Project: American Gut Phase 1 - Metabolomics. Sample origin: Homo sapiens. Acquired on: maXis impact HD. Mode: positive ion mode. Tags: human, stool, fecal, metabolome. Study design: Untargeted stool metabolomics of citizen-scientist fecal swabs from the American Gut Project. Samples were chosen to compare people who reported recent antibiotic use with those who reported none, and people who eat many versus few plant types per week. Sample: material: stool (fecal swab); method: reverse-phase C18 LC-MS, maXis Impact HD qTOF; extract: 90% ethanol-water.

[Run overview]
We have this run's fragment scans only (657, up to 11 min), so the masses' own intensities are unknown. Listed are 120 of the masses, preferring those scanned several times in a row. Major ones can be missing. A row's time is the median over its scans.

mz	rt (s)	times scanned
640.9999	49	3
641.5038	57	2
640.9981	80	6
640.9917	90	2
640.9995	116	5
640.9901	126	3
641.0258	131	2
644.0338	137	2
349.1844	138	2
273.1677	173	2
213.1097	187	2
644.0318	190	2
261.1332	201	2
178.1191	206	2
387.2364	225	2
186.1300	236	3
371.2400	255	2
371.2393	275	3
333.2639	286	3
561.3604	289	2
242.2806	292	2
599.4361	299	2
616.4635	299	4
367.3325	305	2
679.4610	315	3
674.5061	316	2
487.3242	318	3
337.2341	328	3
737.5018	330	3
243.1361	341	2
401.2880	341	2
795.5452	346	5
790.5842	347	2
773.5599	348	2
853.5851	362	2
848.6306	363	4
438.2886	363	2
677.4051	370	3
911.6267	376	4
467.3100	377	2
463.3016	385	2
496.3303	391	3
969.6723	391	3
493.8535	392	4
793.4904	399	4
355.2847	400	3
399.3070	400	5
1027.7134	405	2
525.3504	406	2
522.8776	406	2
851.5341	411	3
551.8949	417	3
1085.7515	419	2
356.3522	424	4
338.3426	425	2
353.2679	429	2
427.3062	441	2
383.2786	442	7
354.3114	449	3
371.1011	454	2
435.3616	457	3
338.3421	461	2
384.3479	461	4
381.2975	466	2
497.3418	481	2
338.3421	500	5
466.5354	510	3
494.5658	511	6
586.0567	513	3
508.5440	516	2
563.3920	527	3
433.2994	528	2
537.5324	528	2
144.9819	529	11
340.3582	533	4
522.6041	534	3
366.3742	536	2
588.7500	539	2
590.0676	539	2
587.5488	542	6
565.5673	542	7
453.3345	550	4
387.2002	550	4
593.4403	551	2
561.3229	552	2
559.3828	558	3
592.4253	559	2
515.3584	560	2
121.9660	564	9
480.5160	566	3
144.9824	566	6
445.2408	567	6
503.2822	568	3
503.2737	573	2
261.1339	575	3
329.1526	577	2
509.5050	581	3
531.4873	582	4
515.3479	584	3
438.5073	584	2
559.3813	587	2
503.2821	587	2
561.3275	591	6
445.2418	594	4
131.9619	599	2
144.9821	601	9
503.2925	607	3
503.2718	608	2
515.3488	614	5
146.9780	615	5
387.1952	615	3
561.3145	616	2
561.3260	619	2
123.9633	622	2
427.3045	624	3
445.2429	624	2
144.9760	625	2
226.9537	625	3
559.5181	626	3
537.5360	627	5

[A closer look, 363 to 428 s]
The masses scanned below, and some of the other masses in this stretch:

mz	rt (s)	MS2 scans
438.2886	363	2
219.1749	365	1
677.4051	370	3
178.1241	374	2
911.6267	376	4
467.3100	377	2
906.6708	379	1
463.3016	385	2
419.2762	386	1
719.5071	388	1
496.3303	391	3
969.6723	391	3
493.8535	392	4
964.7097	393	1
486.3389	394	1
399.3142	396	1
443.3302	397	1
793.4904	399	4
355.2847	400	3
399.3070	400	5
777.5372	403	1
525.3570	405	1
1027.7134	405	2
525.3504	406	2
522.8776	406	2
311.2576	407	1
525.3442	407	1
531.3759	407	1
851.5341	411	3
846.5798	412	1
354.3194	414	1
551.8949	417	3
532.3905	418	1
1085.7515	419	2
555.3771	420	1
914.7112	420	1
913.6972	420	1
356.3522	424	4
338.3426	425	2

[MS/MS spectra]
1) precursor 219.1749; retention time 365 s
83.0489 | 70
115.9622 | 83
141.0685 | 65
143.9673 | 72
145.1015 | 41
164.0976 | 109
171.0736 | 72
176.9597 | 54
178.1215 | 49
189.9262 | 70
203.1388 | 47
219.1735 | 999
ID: Best ion formula, uncertain: C15H23O+. May be an in-source fragment.

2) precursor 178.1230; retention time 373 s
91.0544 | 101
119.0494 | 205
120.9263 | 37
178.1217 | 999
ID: Ion formula C11H16NO+; adduct and structure open. (p = 0.99).
Peak assignments: 178.1217: C11H16NO+ precursor; 119.0494: C8H7O+ (loss of C3H9N); 91.0544: C7H7+ (loss of C4H9NO)

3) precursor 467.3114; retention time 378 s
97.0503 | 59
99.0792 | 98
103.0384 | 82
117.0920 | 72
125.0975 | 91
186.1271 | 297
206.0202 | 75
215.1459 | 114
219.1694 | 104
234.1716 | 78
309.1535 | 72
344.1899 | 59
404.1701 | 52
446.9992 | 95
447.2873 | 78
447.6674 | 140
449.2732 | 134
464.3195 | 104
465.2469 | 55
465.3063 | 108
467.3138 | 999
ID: Low-mass fragments fit 103.0384 C4H7O3+, 97.0503 C3H5N4+.

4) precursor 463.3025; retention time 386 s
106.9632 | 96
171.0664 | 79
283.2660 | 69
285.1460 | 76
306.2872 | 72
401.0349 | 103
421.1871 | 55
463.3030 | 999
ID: Best ion formula, uncertain: C27H43O6+. This scan alone may not settle the call.

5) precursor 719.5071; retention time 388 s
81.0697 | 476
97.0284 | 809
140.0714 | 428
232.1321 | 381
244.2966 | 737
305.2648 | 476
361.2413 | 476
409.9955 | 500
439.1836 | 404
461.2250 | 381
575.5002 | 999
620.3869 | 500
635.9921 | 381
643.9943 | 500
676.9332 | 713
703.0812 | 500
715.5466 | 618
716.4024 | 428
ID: Best ion formula, uncertain: C37H71N2O11+. This ion alone may not settle the call.

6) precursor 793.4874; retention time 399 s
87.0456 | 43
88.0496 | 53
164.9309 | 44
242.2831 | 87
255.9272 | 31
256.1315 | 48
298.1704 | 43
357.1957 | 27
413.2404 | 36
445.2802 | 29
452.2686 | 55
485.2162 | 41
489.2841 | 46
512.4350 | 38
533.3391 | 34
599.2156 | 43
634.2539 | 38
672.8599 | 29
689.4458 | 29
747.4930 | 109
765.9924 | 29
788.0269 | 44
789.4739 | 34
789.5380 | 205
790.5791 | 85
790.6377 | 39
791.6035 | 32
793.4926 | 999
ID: Best ion formula, uncertain: C38H74NaO15+. This ion alone may not settle the call.

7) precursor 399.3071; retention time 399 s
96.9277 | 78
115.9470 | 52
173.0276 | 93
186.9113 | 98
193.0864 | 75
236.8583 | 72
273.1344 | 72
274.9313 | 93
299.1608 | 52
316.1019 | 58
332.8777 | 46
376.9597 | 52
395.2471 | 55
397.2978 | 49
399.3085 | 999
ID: Best ion formula, uncertain: C21H44NaO5+. This ion alone may not settle the call.

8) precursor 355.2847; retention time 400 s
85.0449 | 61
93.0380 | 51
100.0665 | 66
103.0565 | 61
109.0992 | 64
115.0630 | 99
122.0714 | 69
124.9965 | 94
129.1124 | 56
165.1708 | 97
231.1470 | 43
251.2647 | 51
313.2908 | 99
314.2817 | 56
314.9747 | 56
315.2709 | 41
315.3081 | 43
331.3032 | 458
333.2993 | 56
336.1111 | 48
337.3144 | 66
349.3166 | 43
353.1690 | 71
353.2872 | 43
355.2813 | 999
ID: Best ion formula, uncertain: C21H39O4+. This scan alone may not settle the call.

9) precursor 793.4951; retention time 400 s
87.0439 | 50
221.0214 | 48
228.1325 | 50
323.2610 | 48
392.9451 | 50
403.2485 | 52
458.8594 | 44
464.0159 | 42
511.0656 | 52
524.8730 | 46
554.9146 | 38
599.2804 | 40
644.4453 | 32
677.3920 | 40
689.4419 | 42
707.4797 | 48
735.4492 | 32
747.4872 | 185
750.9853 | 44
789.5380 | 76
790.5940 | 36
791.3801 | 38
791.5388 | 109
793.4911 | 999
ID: Best ion formula, uncertain: C38H74NaO15+. This ion alone may not settle the call.

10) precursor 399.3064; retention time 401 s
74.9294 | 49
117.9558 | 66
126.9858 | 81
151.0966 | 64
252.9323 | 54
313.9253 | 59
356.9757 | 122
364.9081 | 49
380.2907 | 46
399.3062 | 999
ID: Best ion formula, uncertain: C21H44NaO5+. This ion alone may not settle the call.

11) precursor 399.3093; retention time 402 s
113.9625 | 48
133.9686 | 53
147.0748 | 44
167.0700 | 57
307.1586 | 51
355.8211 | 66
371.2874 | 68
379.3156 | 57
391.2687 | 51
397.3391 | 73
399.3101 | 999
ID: Best ion formula, uncertain: C21H44NaO5+. This ion alone may not settle the call.

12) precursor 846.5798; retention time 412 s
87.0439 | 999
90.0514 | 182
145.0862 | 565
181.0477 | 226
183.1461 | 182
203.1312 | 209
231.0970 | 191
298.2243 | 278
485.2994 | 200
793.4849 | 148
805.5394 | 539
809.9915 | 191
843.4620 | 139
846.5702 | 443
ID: Low-mass fragments fit 145.0862 C7H13O3+, 87.0439 C4H7O2+.

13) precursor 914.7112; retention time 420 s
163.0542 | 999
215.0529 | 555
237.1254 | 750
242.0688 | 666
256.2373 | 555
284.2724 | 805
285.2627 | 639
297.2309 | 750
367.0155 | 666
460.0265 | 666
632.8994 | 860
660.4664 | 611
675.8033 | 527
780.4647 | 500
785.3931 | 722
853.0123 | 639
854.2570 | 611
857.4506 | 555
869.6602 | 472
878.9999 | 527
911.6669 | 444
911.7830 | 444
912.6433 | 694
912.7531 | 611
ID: Best ion formula, uncertain: C48H100NO14+. This ion alone may not settle the call.

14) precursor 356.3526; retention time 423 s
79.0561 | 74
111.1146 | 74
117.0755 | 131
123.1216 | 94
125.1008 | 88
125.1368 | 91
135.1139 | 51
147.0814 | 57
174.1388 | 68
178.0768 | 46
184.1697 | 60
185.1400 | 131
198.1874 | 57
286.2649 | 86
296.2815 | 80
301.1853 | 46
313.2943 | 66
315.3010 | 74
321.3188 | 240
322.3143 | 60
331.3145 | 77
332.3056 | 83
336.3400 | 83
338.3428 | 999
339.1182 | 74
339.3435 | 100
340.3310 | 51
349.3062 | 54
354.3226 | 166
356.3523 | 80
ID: Ion formula C22H46NO2+; adduct and structure open. (p = 0.98).
Peak assignments: 356.3523: C22H46NO2+ precursor; 338.3428: C22H44NO+ (loss of H2O); 184.1697: C11H22NO+

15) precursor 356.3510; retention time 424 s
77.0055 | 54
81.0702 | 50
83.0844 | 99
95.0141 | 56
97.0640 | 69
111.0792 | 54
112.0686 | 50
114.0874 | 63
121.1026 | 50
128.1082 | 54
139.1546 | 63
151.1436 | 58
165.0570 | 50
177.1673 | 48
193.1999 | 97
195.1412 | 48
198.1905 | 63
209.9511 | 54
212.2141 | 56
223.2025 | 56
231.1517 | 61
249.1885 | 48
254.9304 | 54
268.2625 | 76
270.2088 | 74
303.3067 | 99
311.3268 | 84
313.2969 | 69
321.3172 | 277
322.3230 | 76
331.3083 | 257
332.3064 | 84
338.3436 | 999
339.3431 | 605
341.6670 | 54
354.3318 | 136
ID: Best ion formula, uncertain: C22H46NO2+.

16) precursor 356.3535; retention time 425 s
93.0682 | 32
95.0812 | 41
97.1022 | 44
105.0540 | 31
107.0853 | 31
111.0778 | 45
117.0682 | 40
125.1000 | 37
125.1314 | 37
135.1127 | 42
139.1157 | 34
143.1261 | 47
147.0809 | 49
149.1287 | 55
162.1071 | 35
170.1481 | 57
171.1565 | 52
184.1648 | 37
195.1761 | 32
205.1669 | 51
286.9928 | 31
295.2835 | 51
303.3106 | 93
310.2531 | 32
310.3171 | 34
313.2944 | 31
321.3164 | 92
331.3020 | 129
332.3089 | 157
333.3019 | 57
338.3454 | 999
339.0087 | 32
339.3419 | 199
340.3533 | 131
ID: Best ion formula, uncertain: C22H46NO2+.

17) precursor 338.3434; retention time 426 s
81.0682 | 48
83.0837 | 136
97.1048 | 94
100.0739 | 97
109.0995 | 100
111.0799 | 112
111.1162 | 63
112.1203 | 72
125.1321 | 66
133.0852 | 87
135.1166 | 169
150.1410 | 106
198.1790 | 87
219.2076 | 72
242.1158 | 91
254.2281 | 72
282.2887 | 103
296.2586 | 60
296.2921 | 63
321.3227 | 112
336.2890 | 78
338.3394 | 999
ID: Ion formula C22H44NO+; adduct and structure open. This scan alone may not settle the call.

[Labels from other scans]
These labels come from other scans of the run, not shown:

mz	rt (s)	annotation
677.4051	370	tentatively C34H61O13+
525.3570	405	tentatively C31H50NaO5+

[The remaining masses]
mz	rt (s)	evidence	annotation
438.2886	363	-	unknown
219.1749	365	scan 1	tentatively C15H23O+
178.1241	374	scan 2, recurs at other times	C11H16NO+ (perhaps background, or a peak's tail)
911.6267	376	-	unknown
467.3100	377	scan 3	unknown
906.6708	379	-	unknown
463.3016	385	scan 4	tentatively C27H43O6+
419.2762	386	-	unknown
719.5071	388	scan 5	tentatively C37H71N2O11+
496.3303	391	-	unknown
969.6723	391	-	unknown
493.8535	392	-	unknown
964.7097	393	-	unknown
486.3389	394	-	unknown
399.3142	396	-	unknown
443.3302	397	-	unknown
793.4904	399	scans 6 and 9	tentatively C38H74NaO15+
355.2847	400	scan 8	tentatively C21H39O4+
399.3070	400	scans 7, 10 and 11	tentatively C21H44NaO5+
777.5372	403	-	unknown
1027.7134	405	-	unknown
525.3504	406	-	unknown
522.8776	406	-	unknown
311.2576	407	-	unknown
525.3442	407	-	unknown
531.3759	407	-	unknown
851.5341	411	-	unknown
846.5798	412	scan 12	unknown
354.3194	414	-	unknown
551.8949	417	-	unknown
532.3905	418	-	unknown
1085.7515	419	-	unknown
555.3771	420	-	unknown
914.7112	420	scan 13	tentatively C48H100NO14+
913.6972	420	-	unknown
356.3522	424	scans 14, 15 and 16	C22H46NO2+
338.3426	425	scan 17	probably C22H44NO+